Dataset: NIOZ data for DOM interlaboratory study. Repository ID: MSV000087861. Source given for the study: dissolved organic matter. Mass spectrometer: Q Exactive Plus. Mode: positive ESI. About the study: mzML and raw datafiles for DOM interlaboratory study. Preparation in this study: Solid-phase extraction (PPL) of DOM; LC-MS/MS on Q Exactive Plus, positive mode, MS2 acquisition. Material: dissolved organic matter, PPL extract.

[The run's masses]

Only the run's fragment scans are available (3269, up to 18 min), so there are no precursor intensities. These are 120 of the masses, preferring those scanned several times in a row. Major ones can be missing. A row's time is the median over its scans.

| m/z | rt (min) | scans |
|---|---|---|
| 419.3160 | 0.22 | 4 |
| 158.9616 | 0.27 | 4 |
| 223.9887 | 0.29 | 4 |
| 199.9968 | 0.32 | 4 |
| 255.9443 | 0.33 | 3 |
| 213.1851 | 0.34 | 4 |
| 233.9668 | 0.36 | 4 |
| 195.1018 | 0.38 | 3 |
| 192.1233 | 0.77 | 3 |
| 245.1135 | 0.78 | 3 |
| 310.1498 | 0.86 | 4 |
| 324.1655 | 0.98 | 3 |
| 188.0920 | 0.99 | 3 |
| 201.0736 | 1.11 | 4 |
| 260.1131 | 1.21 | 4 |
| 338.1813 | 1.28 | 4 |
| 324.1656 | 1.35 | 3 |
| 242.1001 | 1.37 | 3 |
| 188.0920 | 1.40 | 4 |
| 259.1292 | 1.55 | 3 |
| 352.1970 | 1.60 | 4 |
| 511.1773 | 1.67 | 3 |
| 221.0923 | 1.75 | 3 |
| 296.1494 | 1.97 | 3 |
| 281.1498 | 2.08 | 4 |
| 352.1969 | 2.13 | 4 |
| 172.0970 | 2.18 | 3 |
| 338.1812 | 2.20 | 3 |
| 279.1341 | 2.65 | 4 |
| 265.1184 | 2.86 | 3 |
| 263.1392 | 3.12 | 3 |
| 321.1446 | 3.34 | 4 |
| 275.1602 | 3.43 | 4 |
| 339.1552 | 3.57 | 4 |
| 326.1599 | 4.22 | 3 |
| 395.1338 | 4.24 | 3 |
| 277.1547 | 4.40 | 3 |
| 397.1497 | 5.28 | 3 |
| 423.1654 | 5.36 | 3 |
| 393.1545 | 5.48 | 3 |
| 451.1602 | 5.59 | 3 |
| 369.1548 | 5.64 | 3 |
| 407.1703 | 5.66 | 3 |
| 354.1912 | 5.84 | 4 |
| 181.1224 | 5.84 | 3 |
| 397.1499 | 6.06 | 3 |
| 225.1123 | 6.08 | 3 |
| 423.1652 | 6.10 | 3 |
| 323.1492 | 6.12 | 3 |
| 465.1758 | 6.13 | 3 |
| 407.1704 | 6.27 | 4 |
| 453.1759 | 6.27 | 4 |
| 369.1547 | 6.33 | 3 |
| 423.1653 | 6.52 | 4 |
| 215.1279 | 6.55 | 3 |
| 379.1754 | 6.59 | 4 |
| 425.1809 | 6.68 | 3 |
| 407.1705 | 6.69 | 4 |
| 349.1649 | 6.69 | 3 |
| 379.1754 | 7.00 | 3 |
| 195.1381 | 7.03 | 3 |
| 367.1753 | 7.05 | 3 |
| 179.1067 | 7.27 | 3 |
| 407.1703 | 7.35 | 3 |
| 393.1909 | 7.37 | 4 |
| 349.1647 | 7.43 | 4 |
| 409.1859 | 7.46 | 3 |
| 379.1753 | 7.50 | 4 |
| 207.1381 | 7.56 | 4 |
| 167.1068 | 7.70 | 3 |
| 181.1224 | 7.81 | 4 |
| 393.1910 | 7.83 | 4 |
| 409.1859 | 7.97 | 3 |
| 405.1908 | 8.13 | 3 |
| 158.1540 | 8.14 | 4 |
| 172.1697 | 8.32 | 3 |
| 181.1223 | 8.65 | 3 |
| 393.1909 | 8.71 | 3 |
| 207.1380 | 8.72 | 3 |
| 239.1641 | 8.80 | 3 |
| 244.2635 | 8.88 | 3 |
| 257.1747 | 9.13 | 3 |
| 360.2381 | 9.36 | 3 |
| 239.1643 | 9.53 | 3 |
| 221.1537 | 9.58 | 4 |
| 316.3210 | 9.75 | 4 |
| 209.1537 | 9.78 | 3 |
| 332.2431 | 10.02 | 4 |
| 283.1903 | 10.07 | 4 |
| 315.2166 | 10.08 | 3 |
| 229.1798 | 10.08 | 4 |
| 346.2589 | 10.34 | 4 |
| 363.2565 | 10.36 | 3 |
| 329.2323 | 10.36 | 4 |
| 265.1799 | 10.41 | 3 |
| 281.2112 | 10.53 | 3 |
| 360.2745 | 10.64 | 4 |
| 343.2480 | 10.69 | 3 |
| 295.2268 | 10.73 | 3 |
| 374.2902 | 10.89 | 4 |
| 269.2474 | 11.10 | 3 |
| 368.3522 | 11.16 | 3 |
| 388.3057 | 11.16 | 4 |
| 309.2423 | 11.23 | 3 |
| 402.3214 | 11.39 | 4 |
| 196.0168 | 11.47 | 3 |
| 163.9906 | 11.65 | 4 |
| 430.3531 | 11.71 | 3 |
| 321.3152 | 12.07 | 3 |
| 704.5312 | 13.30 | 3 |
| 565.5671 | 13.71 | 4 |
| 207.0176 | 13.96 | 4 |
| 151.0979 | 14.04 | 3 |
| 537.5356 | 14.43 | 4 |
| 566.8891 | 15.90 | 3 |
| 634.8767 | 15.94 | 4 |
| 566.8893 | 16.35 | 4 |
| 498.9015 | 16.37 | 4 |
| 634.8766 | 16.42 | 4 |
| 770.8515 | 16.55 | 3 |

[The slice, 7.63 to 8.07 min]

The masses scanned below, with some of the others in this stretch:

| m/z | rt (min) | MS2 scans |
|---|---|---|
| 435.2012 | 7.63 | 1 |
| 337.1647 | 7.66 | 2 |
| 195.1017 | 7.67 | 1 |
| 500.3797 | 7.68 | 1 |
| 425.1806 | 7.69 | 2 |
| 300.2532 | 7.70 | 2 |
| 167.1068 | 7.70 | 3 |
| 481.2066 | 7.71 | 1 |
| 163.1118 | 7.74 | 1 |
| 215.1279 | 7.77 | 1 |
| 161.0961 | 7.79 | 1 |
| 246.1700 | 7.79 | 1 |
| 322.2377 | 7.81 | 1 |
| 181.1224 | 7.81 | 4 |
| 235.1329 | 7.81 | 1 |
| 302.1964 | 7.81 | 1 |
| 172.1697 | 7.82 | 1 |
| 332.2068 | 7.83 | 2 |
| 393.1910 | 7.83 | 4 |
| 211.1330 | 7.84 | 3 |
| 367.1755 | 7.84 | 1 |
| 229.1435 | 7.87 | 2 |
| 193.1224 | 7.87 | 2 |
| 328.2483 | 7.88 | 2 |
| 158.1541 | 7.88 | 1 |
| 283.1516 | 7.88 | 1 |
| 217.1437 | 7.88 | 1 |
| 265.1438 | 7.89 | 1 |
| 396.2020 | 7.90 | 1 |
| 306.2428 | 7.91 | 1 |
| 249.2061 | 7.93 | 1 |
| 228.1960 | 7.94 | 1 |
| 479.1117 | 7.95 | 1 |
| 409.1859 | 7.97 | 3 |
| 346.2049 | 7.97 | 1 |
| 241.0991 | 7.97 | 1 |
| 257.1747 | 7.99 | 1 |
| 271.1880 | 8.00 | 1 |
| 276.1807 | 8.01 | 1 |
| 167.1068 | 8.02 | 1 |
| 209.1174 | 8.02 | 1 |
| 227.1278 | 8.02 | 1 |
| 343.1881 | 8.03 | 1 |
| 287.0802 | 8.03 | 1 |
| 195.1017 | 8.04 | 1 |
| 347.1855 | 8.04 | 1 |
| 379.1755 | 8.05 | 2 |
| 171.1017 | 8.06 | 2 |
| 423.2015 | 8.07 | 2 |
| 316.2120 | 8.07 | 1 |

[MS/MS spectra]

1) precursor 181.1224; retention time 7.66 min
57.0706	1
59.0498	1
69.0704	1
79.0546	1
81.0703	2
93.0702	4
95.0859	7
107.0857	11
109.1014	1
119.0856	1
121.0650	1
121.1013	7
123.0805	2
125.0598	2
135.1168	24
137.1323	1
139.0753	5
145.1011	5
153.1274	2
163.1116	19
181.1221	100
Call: [M+H]+ of C11H16O2, probably Dihydroactinidiolide, CC1(C)CCCC2(C)OC(=O)C=C12. Likely class: Benzofurans.
Candidates for C11H16O2 [M+H]+, with the chance of each: Dihydroactinidiolide, CC1(C)CCCC2(C)OC(=O)C=C12, p=0.84; other, p=0.16
Peak formulas, by exact mass: m/z 59.0498 C3H7O+ (loss of C8H10O); m/z 81.0703 C6H9+ (loss of C5H8O2); m/z 93.0702 C7H9+ (loss of C4H8O2); m/z 95.0859 C7H11+ (loss of C4H6O2); m/z 107.0857 C8H11+ (loss of C3H6O2); m/z 109.1014 C8H13+ (loss of C3H4O2); m/z 119.0856 C9H11+ (loss of C2H6O2); m/z 121.0650 C8H9O+ (loss of C3H8O); m/z 121.1013 C9H13+ (loss of C2H4O2); m/z 123.0805 C8H11O+ (loss of C3H6O); m/z 125.0598 C7H9O2+ (loss of C4H8); m/z 135.1168 C10H15+ (loss of CH2O2); m/z 137.1323 C10H17+ (loss of CO2); m/z 139.0753 C8H11O2+ (loss of C3H6); m/z 145.1011 C11H13+ (loss of 2 H2O); m/z 153.1274 C10H17O+ (loss of CO); m/z 163.1116 C11H15O+ (loss of H2O); m/z 181.1221 C11H17O2+ precursor

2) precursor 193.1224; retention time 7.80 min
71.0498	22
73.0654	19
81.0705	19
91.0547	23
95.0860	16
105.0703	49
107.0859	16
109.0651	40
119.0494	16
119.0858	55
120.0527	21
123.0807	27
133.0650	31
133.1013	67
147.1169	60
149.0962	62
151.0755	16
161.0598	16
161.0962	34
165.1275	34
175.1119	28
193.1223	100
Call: Ion formula C12H17O2+; adduct and structure open.
Peak formulas, by exact mass: m/z 71.0498 C4H7O+ (loss of C8H10O); m/z 73.0654 C4H9O+ (loss of C8H8O); m/z 81.0705 C6H9+ (loss of C6H8O2); m/z 91.0547 C7H7+ (loss of C5H10O2); m/z 95.0860 C7H11+ (loss of C5H6O2); m/z 105.0703 C8H9+ (loss of C4H8O2); m/z 107.0859 C8H11+ (loss of C4H6O2); m/z 109.0651 C7H9O+ (loss of C5H8O); m/z 119.0494 C8H7O+ (loss of C4H10O); m/z 119.0858 C9H11+ (loss of C3H6O2); m/z 123.0807 C8H11O+ (loss of C4H6O); m/z 133.0650 C9H9O+ (loss of C3H8O); m/z 133.1013 C10H13+ (loss of C2H4O2); m/z 147.1169 C11H15+ (loss of CH2O2); m/z 149.0962 C10H13O+ (loss of C2H4O); m/z 151.0755 C9H11O2+ (loss of C3H6); m/z 161.0962 C11H13O+ (loss of CH4O); m/z 165.1275 C11H17O+ (loss of CO); m/z 175.1119 C12H15O+ (loss of H2O); m/z 193.1223 C12H17O2+ precursor

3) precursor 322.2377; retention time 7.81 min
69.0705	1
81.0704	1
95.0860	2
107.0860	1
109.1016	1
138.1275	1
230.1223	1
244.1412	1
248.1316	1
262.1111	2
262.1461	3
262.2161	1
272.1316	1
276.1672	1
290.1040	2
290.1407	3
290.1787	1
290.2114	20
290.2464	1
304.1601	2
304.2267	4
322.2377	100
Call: Ion formula C19H32NO3+; adduct and structure open.
Peak formulas, by exact mass: m/z 69.0705 C5H9+; m/z 81.0704 C6H9+; m/z 95.0860 C7H11+; m/z 107.0860 C8H11+; m/z 109.1016 C8H13+; m/z 138.1275 C9H16N+ (loss of C10H16O3); m/z 290.2114 C18H28NO2+ (loss of CH4O); m/z 322.2377 C19H32NO3+ precursor

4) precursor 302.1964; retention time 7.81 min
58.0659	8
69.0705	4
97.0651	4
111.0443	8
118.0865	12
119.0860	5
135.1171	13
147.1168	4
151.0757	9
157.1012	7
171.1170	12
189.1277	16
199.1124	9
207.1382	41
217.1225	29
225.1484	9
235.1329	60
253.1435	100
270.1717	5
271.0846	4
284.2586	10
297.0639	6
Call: C15H28NO5+; most likely C15H24O5 as [M+NH4]+. No structure assigned.
Peak formulas, by exact mass: m/z 69.0705 C5H9+; m/z 97.0651 C6H9O+; m/z 111.0443 C6H7O2+ (loss of C9H21NO3); m/z 119.0860 C9H11+; m/z 135.1171 C10H15+ (loss of C5H13NO5); m/z 147.1168 C11H15+; m/z 151.0757 C9H11O2+; m/z 157.1012 C12H13+; m/z 171.1170 C13H15+; m/z 189.1277 C13H17O+; m/z 199.1124 C14H15O+; m/z 207.1382 C13H19O2+; m/z 217.1225 C14H17O2+; m/z 225.1484 C13H21O3+ (loss of C2H7NO2); m/z 235.1329 C14H19O3+; m/z 253.1435 C14H21O4+; m/z 270.1717 C14H24NO4+ (loss of CH4O)

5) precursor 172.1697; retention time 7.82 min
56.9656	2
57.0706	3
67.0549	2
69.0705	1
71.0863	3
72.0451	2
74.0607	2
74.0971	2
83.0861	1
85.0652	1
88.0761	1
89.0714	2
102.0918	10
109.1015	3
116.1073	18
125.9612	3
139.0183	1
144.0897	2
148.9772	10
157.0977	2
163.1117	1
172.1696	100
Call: C10H22NO+; most likely C10H21NO as [M+H]+. No structure assigned.
Peak formulas, by exact mass: m/z 57.0706 C4H9+ (loss of C6H13NO); m/z 67.0549 C5H7+; m/z 69.0705 C5H9+ (loss of C5H13NO); m/z 71.0863 C5H11+ (loss of C5H11NO); m/z 72.0451 C3H6NO+ (loss of C7H16); m/z 74.0607 C3H8NO+ (loss of C7H14); m/z 74.0971 C4H12N+ (loss of C6H10O); m/z 83.0861 C6H11+ (loss of C4H11NO); m/z 85.0652 C5H9O+ (loss of C5H13N); m/z 88.0761 C4H10NO+ (loss of C6H12); m/z 102.0918 C5H12NO+ (loss of C5H10); m/z 109.1015 C8H13+; m/z 116.1073 C6H14NO+ (loss of C4H8); m/z 172.1696 C10H22NO+ precursor

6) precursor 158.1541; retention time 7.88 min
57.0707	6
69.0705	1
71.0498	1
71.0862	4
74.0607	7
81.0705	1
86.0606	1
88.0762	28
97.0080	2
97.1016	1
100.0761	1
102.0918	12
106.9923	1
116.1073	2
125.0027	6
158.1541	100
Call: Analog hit: Perlargonic acid | CCCCCCCCC(=O)O | [M+H]+ | delta -0.9840 | +HN -O. So [M+H]+ of C9H19NO. Probably O replaced by NH (such as acid to amide); the site is not known. Treat the relationship as a lead only.
Peak formulas, by exact mass: m/z 57.0707 C4H9+ (loss of C5H11NO); m/z 69.0705 C5H9+ (loss of C4H11NO); m/z 71.0498 C4H7O+ (loss of C5H13N); m/z 71.0862 C5H11+ (loss of C4H9NO); m/z 74.0607 C3H8NO+ (loss of C6H12); m/z 81.0705 C6H9+; m/z 86.0606 C4H8NO+ (loss of C5H12); m/z 88.0762 C4H10NO+ (loss of C5H10); m/z 97.1016 C7H13+ (loss of C2H7NO); m/z 100.0761 C5H10NO+ (loss of C4H10); m/z 102.0918 C5H12NO+ (loss of C4H8); m/z 116.1073 C6H14NO+ (loss of C3H6); m/z 158.1541 C9H20NO+ precursor

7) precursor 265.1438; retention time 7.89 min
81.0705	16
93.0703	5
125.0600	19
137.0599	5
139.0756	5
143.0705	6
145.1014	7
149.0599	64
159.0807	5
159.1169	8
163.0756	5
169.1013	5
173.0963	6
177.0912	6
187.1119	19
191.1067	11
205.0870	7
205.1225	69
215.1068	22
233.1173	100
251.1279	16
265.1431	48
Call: Ion formula C15H21O4+; adduct and structure open.
Peak formulas, by exact mass: m/z 81.0705 C6H9+ (loss of C9H12O4); m/z 93.0703 C7H9+ (loss of C8H12O4); m/z 125.0600 C7H9O2+ (loss of C8H12O2); m/z 137.0599 C8H9O2+ (loss of C7H12O2); m/z 139.0756 C8H11O2+ (loss of C7H10O2); m/z 143.0705 C7H11O3+ (loss of C8H10O); m/z 145.1014 C11H13+ (loss of C4H8O4); m/z 149.0599 C9H9O2+ (loss of C6H12O2); m/z 159.0807 C11H11O+ (loss of C4H10O3); m/z 159.1169 C12H15+ (loss of C3H6O4); m/z 163.0756 C10H11O2+ (loss of C5H10O2); m/z 169.1013 C13H13+; m/z 173.0963 C12H13O+ (loss of C3H8O3); m/z 177.0912 C11H13O2+ (loss of C4H8O2); m/z 187.1119 C13H15O+ (loss of C2H6O3); m/z 191.1067 C12H15O2+ (loss of C3H6O2); m/z 205.0870 C12H13O3+ (loss of C3H8O); m/z 205.1225 C13H17O2+ (loss of C2H4O2); m/z 215.1068 C14H15O2+; m/z 233.1173 C14H17O3+ (loss of CH4O); m/z 251.1279 C14H19O4+ (loss of CH2); m/z 265.1431 C15H21O4+ precursor

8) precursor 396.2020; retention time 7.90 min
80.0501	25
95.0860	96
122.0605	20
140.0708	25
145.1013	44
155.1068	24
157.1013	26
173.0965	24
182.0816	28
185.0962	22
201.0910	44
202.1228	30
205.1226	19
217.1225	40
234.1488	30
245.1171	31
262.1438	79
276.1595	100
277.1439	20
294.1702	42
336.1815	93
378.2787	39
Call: Ion formula C20H30NO7+; adduct and structure open. Likely class: Carboxylic acids and derivatives.
Peak formulas, by exact mass: m/z 80.0501 C5H6N+; m/z 95.0860 C7H11+; m/z 122.0605 C7H8NO+; m/z 140.0708 C7H10NO2+; m/z 145.1013 C11H13+; m/z 155.1068 C9H15O2+; m/z 157.1013 C12H13+; m/z 173.0965 C12H13O+; m/z 182.0816 C9H12NO3+; m/z 185.0962 C13H13O+; m/z 201.0910 C13H13O2+ (loss of C7H17NO5); m/z 202.1228 C13H16NO+ (loss of C7H14O6); m/z 205.1226 C13H17O2+ (loss of C7H13NO5); m/z 217.1225 C14H17O2+ (loss of C6H13NO5); m/z 234.1488 C14H20NO2+ (loss of C6H10O5); m/z 245.1171 C15H17O3+ (loss of C5H13NO4); m/z 262.1438 C15H20NO3+ (loss of C5H10O4); m/z 276.1595 C16H22NO3+ (loss of C4H8O4); m/z 277.1439 C16H21O4+ (loss of C4H9NO3); m/z 294.1702 C16H24NO4+ (loss of C4H6O3); m/z 336.1815 C18H26NO5+ (loss of C2H4O2)

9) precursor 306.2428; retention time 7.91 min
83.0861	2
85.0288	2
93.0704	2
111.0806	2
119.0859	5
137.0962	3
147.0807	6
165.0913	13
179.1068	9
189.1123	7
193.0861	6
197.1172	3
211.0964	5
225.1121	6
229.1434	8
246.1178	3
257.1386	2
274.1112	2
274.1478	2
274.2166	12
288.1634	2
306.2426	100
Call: Ion formula C19H32NO2+; adduct and structure open.
Peak formulas, by exact mass: m/z 83.0861 C6H11+; m/z 85.0288 C4H5O2+; m/z 93.0704 C7H9+; m/z 111.0806 C7H11O+ (loss of C12H21NO); m/z 119.0859 C9H11+ (loss of C10H21NO2); m/z 137.0962 C9H13O+ (loss of C10H19NO); m/z 147.0807 C10H11O+ (loss of C9H21NO); m/z 165.0913 C10H13O2+ (loss of C9H19N); m/z 179.1068 C11H15O2+ (loss of C8H17N); m/z 274.2166 C18H28NO+ (loss of CH4O); m/z 306.2426 C19H32NO2+ precursor

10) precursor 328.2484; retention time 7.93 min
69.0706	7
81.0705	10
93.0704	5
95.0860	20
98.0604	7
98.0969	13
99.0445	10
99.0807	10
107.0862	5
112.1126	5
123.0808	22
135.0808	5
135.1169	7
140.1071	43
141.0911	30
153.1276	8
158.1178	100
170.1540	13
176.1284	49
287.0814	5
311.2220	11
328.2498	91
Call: Ion formula C18H34NO4+; adduct and structure open.
Peak formulas, by exact mass: m/z 69.0706 C5H9+; m/z 81.0705 C6H9+; m/z 93.0704 C7H9+; m/z 95.0860 C7H11+; m/z 98.0604 C5H8NO+; m/z 98.0969 C6H12N+; m/z 99.0445 C5H7O2+; m/z 99.0807 C6H11O+; m/z 107.0862 C8H11+; m/z 112.1126 C7H14N+; m/z 123.0808 C8H11O+; m/z 135.0808 C9H11O+; m/z 135.1169 C10H15+ (loss of C8H19NO4); m/z 140.1071 C8H14NO+ (loss of C10H20O3); m/z 141.0911 C8H13O2+ (loss of C10H21NO2); m/z 153.1276 C10H17O+ (loss of C8H17NO3); m/z 158.1178 C8H16NO2+ (loss of C10H18O2); m/z 170.1540 C10H20NO+ (loss of C8H14O3); m/z 176.1284 C8H18NO3+ (loss of C10H16O); m/z 311.2220 C18H31O4+ (loss of NH3); m/z 328.2498 C18H34NO4+ precursor

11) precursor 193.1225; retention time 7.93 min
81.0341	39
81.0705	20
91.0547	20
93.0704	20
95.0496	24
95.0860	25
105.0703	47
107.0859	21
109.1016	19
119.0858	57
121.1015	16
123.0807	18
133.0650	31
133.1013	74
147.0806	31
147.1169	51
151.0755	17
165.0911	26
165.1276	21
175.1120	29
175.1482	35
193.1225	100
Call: Ion formula C12H17O2+; adduct and structure open.
Peak formulas, by exact mass: m/z 81.0341 C5H5O+ (loss of C7H12O); m/z 81.0705 C6H9+ (loss of C6H8O2); m/z 91.0547 C7H7+ (loss of C5H10O2); m/z 93.0704 C7H9+ (loss of C5H8O2); m/z 95.0496 C6H7O+ (loss of C6H10O); m/z 95.0860 C7H11+ (loss of C5H6O2); m/z 105.0703 C8H9+ (loss of C4H8O2); m/z 107.0859 C8H11+ (loss of C4H6O2); m/z 109.1016 C8H13+ (loss of C4H4O2); m/z 119.0858 C9H11+ (loss of C3H6O2); m/z 121.1015 C9H13+ (loss of C3H4O2); m/z 123.0807 C8H11O+ (loss of C4H6O); m/z 133.0650 C9H9O+ (loss of C3H8O); m/z 133.1013 C10H13+ (loss of C2H4O2); m/z 147.0806 C10H11O+ (loss of C2H6O); m/z 147.1169 C11H15+ (loss of CH2O2); m/z 151.0755 C9H11O2+ (loss of C3H6); m/z 165.0911 C10H13O2+ (loss of C2H4); m/z 165.1276 C11H17O+ (loss of CO); m/z 175.1120 C12H15O+ (loss of H2O); m/z 193.1225 C12H17O2+ precursor

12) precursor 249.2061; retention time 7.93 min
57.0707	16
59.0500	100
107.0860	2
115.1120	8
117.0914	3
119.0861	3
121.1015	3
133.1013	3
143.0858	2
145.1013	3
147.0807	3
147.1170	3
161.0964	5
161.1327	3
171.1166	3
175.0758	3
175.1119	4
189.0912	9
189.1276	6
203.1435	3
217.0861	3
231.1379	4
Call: C13H29O4+; most likely C13H28O4 as [M+H]+. No structure assigned. Likely class: Organooxygen compounds.
Candidates for C13H28O4 [M+H]+, with the chance of each: Tri(propylene glycol) butyl ether, CCCCOCC(C)OCC(C)OCC(C)O, p=0.11; 2-[2-(2-butoxypropoxy)propoxy]propan-1-ol, CCCCOC(C)COC(C)COC(C)CO, p=0.04; 3-[3-(3-butoxypropoxy)propoxy]propan-1-ol, CCCCOCCCOCCCOCCCO, p=0.03; other, p=0.82
Peak formulas, by exact mass: m/z 57.0707 C4H9+ (loss of C9H20O4); m/z 59.0500 C3H7O+ (loss of C10H22O3); m/z 115.1120 C7H15O+ (loss of C6H14O3)

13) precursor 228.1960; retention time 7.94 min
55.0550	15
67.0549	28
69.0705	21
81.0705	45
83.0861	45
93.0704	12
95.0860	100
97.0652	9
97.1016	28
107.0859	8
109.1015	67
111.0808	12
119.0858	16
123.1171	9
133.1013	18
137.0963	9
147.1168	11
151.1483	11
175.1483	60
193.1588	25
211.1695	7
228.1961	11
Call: Ion formula C13H26NO2+; adduct and structure open. Likely class: Fatty Acyls.
Peak formulas, by exact mass: m/z 55.0550 C4H7+ (loss of C9H19NO2); m/z 67.0549 C5H7+ (loss of C8H19NO2); m/z 69.0705 C5H9+ (loss of C8H17NO2); m/z 81.0705 C6H9+ (loss of C7H17NO2); m/z 83.0861 C6H11+ (loss of C7H15NO2); m/z 93.0704 C7H9+; m/z 95.0860 C7H11+ (loss of C6H15NO2); m/z 97.0652 C6H9O+ (loss of C7H17NO); m/z 97.1016 C7H13+ (loss of C6H13NO2); m/z 107.0859 C8H11+; m/z 109.1015 C8H13+ (loss of C5H13NO2); m/z 111.0808 C7H11O+ (loss of C6H15NO); m/z 119.0858 C9H11+; m/z 123.1171 C9H15+ (loss of C4H11NO2); m/z 133.1013 C10H13+; m/z 147.1168 C11H15+; m/z 151.1483 C11H19+ (loss of C2H7NO2); m/z 175.1483 C13H19+ (loss of 2 H2O + NH3); m/z 193.1588 C13H21O+ (loss of H2O + NH3); m/z 211.1695 C13H23O2+ (loss of NH3); m/z 228.1961 C13H26NO2+ precursor

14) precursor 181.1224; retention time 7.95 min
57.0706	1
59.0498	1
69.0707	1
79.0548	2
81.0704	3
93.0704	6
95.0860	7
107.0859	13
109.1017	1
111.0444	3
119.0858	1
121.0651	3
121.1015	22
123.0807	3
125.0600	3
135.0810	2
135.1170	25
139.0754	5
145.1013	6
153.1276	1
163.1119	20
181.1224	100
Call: Neutral formula C11H16O2 ([M+H]+); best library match Dihydroactinidiolide, SMILES CC1(C)CCCC2(C)OC(=O)C=C12. (Organoheterocyclic compounds > Benzofurans).
Peak formulas, by exact mass: m/z 57.0706 C4H9+ (loss of C7H8O2); m/z 59.0498 C3H7O+ (loss of C8H10O); m/z 69.0707 C5H9+ (loss of C6H8O2); m/z 79.0548 C6H7+ (loss of C5H10O2); m/z 81.0704 C6H9+ (loss of C5H8O2); m/z 93.0704 C7H9+ (loss of C4H8O2); m/z 95.0860 C7H11+ (loss of C4H6O2); m/z 107.0859 C8H11+ (loss of C3H6O2); m/z 109.1017 C8H13+ (loss of C3H4O2); m/z 111.0444 C6H7O2+ (loss of C5H10); m/z 119.0858 C9H11+ (loss of C2H6O2); m/z 121.0651 C8H9O+ (loss of C3H8O); m/z 121.1015 C9H13+ (loss of C2H4O2); m/z 123.0807 C8H11O+ (loss of C3H6O); m/z 125.0600 C7H9O2+ (loss of C4H8); m/z 135.1170 C10H15+ (loss of CH2O2); m/z 139.0754 C8H11O2+ (loss of C3H6); m/z 145.1013 C11H13+ (loss of 2 H2O); m/z 153.1276 C10H17O+ (loss of CO); m/z 163.1119 C11H15O+ (loss of H2O); m/z 181.1224 C11H17O2+ precursor

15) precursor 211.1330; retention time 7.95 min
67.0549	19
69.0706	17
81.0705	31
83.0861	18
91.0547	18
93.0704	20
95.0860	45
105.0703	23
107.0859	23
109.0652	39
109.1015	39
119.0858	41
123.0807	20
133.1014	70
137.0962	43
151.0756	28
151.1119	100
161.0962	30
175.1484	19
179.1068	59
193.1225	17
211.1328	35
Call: Ion formula C12H19O3+; adduct and structure open.
Peak formulas, by exact mass: m/z 67.0549 C5H7+ (loss of C7H12O3); m/z 69.0706 C5H9+ (loss of C7H10O3); m/z 81.0705 C6H9+ (loss of C6H10O3); m/z 83.0861 C6H11+ (loss of C6H8O3); m/z 91.0547 C7H7+ (loss of C5H12O3); m/z 93.0704 C7H9+ (loss of C5H10O3); m/z 95.0860 C7H11+ (loss of C5H8O3); m/z 105.0703 C8H9+ (loss of C4H10O3); m/z 107.0859 C8H11+ (loss of C4H8O3); m/z 109.0652 C7H9O+ (loss of C5H10O2); m/z 109.1015 C8H13+ (loss of C4H6O3); m/z 119.0858 C9H11+ (loss of C3H8O3); m/z 123.0807 C8H11O+ (loss of C4H8O2); m/z 133.1014 C10H13+ (loss of C2H6O3); m/z 137.0962 C9H13O+ (loss of C3H6O2); m/z 151.0756 C9H11O2+ (loss of C3H8O); m/z 151.1119 C10H15O+ (loss of C2H4O2); m/z 161.0962 C11H13O+; m/z 179.1068 C11H15O2+ (loss of CH4O); m/z 193.1225 C12H17O2+ (loss of H2O); m/z 211.1328 C12H19O3+ precursor

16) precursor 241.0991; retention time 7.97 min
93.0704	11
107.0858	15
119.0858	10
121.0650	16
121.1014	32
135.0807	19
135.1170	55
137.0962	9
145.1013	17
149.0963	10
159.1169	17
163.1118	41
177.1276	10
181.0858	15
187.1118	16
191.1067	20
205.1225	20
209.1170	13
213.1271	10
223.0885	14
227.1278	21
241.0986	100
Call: Ion formula C13H18ClO2+; adduct and structure open.
Peak formulas, by exact mass: m/z 93.0704 C7H9+ (loss of C6H9ClO2); m/z 107.0858 C8H11+ (loss of C5H7ClO2); m/z 119.0858 C9H11+ (loss of C4H7ClO2); m/z 121.0650 C8H9O+ (loss of C5H9ClO); m/z 121.1014 C9H13+ (loss of C4H5ClO2); m/z 135.0807 C9H11O+ (loss of C4H7ClO); m/z 135.1170 C10H15+ (loss of C3H3ClO2); m/z 137.0962 C9H13O+ (loss of C4H5ClO); m/z 145.1013 C11H13+ (loss of C2H5ClO2); m/z 149.0963 C10H13O+ (loss of C3H5ClO); m/z 159.1169 C12H15+ (loss of CH3ClO2); m/z 163.1118 C11H15O+ (loss of C2H3ClO); m/z 177.1276 C12H17O+ (loss of CHClO); m/z 187.1118 C13H15O+; m/z 191.1067 C12H15O2+ (loss of CH3Cl); m/z 205.1225 C13H17O2+ (loss of HCl); m/z 223.0885 C13H16ClO+ (loss of H2O); m/z 241.0986 C13H18ClO2+ precursor

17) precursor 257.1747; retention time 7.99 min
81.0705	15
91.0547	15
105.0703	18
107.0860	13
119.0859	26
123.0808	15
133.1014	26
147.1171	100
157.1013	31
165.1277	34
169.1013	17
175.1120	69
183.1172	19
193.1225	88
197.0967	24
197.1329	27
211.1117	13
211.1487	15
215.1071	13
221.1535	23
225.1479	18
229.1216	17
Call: Ion formula C14H25O4+; adduct and structure open.
Peak formulas, by exact mass: m/z 81.0705 C6H9+ (loss of C8H16O4); m/z 91.0547 C7H7+; m/z 105.0703 C8H9+; m/z 107.0860 C8H11+ (loss of C6H14O4); m/z 119.0859 C9H11+; m/z 123.0808 C8H11O+ (loss of C6H14O3); m/z 133.1014 C10H13+; m/z 147.1171 C11H15+; m/z 157.1013 C12H13+; m/z 165.1277 C11H17O+ (loss of C3H8O3); m/z 169.1013 C13H13+; m/z 175.1120 C12H15O+; m/z 193.1225 C12H17O2+; m/z 221.1535 C14H21O2+ (loss of 2 H2O)

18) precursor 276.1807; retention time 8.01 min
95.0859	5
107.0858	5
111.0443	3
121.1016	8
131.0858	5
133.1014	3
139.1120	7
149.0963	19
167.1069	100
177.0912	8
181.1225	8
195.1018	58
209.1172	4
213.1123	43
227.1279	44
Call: C13H26NO5+; most likely C13H22O5 as [M+NH4]+. No structure assigned.
Candidates for C13H22O5 [M+NH4]+, with the chance of each: dimethyl 4-oxoundecanedioate, COC(=O)CCCCCCC(=O)CCC(=O)OC, p=0.43; dimethyl 6-oxoundecanedioate, COC(=O)CCCCC(=O)CCCCC(=O)OC, p=0.09; dimethyl 5-oxoundecanedioate, COC(=O)CCCCCC(=O)CCCC(=O)OC, p=0.06; dimethyl 2-(4-oxobutyl)heptanedioate, COC(=O)CCCCC(CCCC=O)C(=O)OC, p=0.06; other, p=0.36
Peak formulas, by exact mass: m/z 95.0859 C7H11+ (loss of C6H15NO5); m/z 107.0858 C8H11+; m/z 121.1016 C9H13+; m/z 131.0858 C10H11+; m/z 139.1120 C9H15O+ (loss of C4H11NO4); m/z 149.0963 C10H13O+; m/z 167.1069 C10H15O2+; m/z 177.0912 C11H13O2+; m/z 181.1225 C11H17O2+; m/z 195.1018 C11H15O3+; m/z 213.1123 C11H17O4+; m/z 227.1279 C12H19O4+

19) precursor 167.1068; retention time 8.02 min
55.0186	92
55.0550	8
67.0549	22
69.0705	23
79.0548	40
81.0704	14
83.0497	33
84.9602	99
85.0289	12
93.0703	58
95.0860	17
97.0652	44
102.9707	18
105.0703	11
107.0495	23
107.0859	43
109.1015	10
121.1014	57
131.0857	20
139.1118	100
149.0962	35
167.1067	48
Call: Ion formula C10H15O2+; adduct and structure open.
Peak formulas, by exact mass: m/z 55.0186 C3H3O+ (loss of C7H12O); m/z 55.0550 C4H7+ (loss of C6H8O2); m/z 67.0549 C5H7+ (loss of C5H8O2); m/z 69.0705 C5H9+ (loss of C5H6O2); m/z 79.0548 C6H7+ (loss of C4H8O2); m/z 81.0704 C6H9+ (loss of C4H6O2); m/z 83.0497 C5H7O+ (loss of C5H8O); m/z 85.0289 C4H5O2+ (loss of C6H10); m/z 93.0703 C7H9+ (loss of C3H6O2); m/z 95.0860 C7H11+ (loss of C3H4O2); m/z 97.0652 C6H9O+ (loss of C4H6O); m/z 105.0703 C8H9+ (loss of C2H6O2); m/z 107.0495 C7H7O+ (loss of C3H8O); m/z 107.0859 C8H11+ (loss of C2H4O2); m/z 109.1015 C8H13+ (loss of C2H2O2); m/z 121.1014 C9H13+ (loss of CH2O2); m/z 131.0857 C10H11+ (loss of 2 H2O); m/z 139.1118 C9H15O+ (loss of CO); m/z 149.0962 C10H13O+ (loss of H2O); m/z 167.1067 C10H15O2+ precursor

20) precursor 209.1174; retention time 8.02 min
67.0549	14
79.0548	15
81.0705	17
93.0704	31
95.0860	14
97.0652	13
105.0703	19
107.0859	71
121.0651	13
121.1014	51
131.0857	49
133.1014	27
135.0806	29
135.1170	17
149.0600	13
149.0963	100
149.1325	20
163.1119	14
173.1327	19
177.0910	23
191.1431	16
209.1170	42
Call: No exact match. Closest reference: Dihydrojasmonic Acid, CCCCCC1C(=O)CCC1CC(=O)O ([M+H-2H2O]+ 177.1274), shifted by +31.9898 (+O2). Ion formula C12H17O3+. The scaffold is a hypothesis.
Peak formulas, by exact mass: m/z 67.0549 C5H7+ (loss of C7H10O3); m/z 79.0548 C6H7+ (loss of C6H10O3); m/z 81.0705 C6H9+ (loss of C6H8O3); m/z 93.0704 C7H9+ (loss of C5H8O3); m/z 95.0860 C7H11+ (loss of C5H6O3); m/z 97.0652 C6H9O+ (loss of C6H8O2); m/z 105.0703 C8H9+ (loss of C4H8O3); m/z 107.0859 C8H11+ (loss of C4H6O3); m/z 121.0651 C8H9O+ (loss of C4H8O2); m/z 121.1014 C9H13+ (loss of C3H4O3); m/z 131.0857 C10H11+ (loss of C2H6O3); m/z 133.1014 C10H13+ (loss of C2H4O3); m/z 135.0806 C9H11O+ (loss of C3H6O2); m/z 135.1170 C10H15+ (loss of C2H2O3); m/z 149.0600 C9H9O2+ (loss of C3H8O); m/z 149.0963 C10H13O+ (loss of C2H4O2); m/z 209.1170 C12H17O3+ precursor

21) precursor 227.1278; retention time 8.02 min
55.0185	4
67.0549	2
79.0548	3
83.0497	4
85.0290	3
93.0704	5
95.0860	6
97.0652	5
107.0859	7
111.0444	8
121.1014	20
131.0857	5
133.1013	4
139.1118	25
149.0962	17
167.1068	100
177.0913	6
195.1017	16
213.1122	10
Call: Ion formula C12H19O4+; adduct and structure open.
Peak formulas, by exact mass: m/z 55.0185 C3H3O+ (loss of C9H16O3); m/z 93.0704 C7H9+ (loss of C5H10O4); m/z 95.0860 C7H11+ (loss of C5H8O4); m/z 97.0652 C6H9O+ (loss of C6H10O3); m/z 107.0859 C8H11+ (loss of C4H8O4); m/z 111.0444 C6H7O2+ (loss of C6H12O2); m/z 121.1014 C9H13+ (loss of C3H6O4); m/z 131.0857 C10H11+; m/z 133.1013 C10H13+ (loss of C2H6O4); m/z 139.1118 C9H15O+ (loss of C3H4O3); m/z 149.0962 C10H13O+ (loss of C2H6O3); m/z 167.1068 C10H15O2+ (loss of C2H4O2); m/z 177.0913 C11H13O2+; m/z 195.1017 C11H15O3+ (loss of CH4O); m/z 213.1122 C11H17O4+ (loss of CH2)

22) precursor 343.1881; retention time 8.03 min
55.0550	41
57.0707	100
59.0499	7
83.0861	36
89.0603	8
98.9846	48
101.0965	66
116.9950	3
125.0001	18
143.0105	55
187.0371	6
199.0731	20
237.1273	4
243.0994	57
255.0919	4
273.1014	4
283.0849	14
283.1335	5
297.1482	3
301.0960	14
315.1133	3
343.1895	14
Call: C14H32O7P+; most likely C14H31O7P as [M+H]+. No structure assigned. Likely class: Organic phosphoric acids and derivatives.
Peak formulas, by exact mass: m/z 55.0550 C4H7+; m/z 57.0707 C4H9+; m/z 59.0499 C3H7O+; m/z 83.0861 C6H11+; m/z 89.0603 C4H9O2+; m/z 98.9846 H4O4P+; m/z 101.0965 C6H13O+; m/z 125.0001 C2H6O4P+; m/z 143.0105 C2H8O5P+; m/z 187.0371 C4H12O6P+ (loss of C10H20O); m/z 199.0731 C6H16O5P+ (loss of C8H16O2); m/z 243.0994 C8H20O6P+ (loss of C6H12O); m/z 343.1895 C14H32O7P+ precursor

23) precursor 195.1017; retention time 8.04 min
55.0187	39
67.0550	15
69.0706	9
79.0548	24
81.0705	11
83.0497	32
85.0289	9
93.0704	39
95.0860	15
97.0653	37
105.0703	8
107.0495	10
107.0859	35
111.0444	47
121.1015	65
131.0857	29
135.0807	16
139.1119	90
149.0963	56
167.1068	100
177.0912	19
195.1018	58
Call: Ion formula C11H15O3+; adduct and structure open.
Peak formulas, by exact mass: m/z 55.0187 C3H3O+ (loss of C8H12O2); m/z 67.0550 C5H7+ (loss of C6H8O3); m/z 69.0706 C5H9+ (loss of C6H6O3); m/z 79.0548 C6H7+ (loss of C5H8O3); m/z 81.0705 C6H9+ (loss of C5H6O3); m/z 83.0497 C5H7O+ (loss of C6H8O2); m/z 85.0289 C4H5O2+ (loss of C7H10O); m/z 93.0704 C7H9+ (loss of C4H6O3); m/z 95.0860 C7H11+ (loss of C4H4O3); m/z 97.0653 C6H9O+ (loss of C5H6O2); m/z 105.0703 C8H9+ (loss of C3H6O3); m/z 107.0495 C7H7O+ (loss of C4H8O2); m/z 107.0859 C8H11+ (loss of C3H4O3); m/z 111.0444 C6H7O2+ (loss of C5H8O); m/z 121.1015 C9H13+ (loss of C2H2O3); m/z 131.0857 C10H11+ (loss of CH2O2 + H2O); m/z 135.0807 C9H11O+ (loss of C2H4O2); m/z 139.1119 C9H15O+ (loss of C2O2); m/z 149.0963 C10H13O+ (loss of CH2O2); m/z 167.1068 C10H15O2+ (loss of CO); m/z 177.0912 C11H13O2+ (loss of H2O); m/z 195.1018 C11H15O3+ precursor

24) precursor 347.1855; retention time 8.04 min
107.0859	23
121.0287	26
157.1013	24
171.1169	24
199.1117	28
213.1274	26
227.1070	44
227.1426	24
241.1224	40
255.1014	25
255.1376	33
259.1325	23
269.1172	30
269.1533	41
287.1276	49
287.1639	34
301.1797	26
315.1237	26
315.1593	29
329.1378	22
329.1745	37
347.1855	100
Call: Ion formula C20H27O5+; adduct and structure open.
Peak formulas, by exact mass: m/z 107.0859 C8H11+; m/z 121.0287 C7H5O2+; m/z 157.1013 C12H13+ (loss of C8H14O5); m/z 171.1169 C13H15+ (loss of C7H12O5); m/z 199.1117 C14H15O+ (loss of C6H12O4); m/z 213.1274 C15H17O+ (loss of C5H10O4); m/z 227.1070 C15H15O2+ (loss of C5H12O3); m/z 241.1224 C16H17O2+ (loss of C4H10O3); m/z 269.1172 C17H17O3+; m/z 315.1593 C19H23O4+ (loss of CH4O); m/z 347.1855 C20H27O5+ precursor

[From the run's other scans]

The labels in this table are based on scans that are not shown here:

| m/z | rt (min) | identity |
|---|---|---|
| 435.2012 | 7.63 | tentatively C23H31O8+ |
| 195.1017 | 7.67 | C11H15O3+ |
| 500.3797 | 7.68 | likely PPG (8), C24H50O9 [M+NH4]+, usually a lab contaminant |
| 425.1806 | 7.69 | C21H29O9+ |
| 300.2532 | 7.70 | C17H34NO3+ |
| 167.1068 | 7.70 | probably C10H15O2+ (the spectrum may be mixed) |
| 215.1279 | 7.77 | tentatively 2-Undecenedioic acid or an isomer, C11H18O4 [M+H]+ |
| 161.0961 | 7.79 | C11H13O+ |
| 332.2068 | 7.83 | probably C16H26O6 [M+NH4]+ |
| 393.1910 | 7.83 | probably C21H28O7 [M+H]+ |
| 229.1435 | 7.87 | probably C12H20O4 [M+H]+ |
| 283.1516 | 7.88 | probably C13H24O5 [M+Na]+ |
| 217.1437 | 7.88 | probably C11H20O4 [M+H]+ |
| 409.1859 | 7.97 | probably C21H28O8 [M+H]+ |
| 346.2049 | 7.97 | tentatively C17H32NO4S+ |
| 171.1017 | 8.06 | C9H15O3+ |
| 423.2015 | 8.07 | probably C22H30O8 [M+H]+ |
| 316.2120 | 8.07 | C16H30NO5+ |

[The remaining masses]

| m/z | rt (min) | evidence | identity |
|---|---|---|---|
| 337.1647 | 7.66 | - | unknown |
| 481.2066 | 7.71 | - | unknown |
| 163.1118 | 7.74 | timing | probably [M+H-H2O]+ of the molecule that gives 181.1224 (likely Dihydroactinidiolide) |
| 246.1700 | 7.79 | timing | probably [M+NH4]+ of the molecule that gives 229.1435 (C12H20O4) |
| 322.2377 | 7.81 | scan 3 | C19H32NO3+ |
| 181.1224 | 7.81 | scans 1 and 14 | likely Dihydroactinidiolide, C11H16O2 [M+H]+ |
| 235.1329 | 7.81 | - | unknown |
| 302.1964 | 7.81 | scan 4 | probably C15H24O5 [M+NH4]+ |
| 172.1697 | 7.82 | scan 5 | probably C10H21NO [M+H]+ |
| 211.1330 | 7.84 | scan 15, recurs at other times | C12H19O3+ (perhaps background, or a peak's tail) |
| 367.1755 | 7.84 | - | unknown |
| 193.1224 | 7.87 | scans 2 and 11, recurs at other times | C12H17O2+ (perhaps background, or a peak's tail) |
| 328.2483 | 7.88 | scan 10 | C18H34NO4+ |
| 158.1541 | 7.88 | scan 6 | probably C9H19NO [M+H]+ |
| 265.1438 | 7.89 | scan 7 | C15H21O4+ |
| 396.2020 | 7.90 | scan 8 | C20H30NO7+ |
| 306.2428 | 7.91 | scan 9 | C19H32NO2+ |
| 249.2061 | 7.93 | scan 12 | probably C13H28O4 [M+H]+ |
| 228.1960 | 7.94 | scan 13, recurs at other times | C13H26NO2+ (perhaps background, or a peak's tail) |
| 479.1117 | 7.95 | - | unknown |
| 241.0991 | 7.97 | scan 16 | C13H18ClO2+ |
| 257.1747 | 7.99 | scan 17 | C14H25O4+ |
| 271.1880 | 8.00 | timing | probably [M+Na]+ of the molecule that gives 249.2061 (C13H28O4) |
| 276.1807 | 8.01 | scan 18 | probably C13H22O5 [M+NH4]+ |
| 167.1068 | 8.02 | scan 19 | C10H15O2+ |
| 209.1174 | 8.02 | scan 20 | C12H17O3+ |
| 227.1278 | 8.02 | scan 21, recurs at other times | C12H19O4+ (perhaps background, or a peak's tail) |
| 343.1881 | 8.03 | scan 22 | probably C14H31O7P [M+H]+ |
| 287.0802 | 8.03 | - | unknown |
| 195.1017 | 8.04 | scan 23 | C11H15O3+ |
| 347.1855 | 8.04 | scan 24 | C20H27O5+ |
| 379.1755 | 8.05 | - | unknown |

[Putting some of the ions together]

- At 7.81 min, 2 masses probably come from one molecule, likely Dihydroactinidiolide (C11H16O2): 181.1224 [M+H]+ and 163.1118 [M+H-H2O]+.
- At 7.87 min, 2 masses probably come from one molecule, C12H20O4: 229.1435 [M+H]+ and 246.1700 [M+NH4]+.
- At 7.93 min, 2 masses probably come from one molecule, C13H28O4: 249.2061 [M+H]+ and 271.1880 [M+Na]+.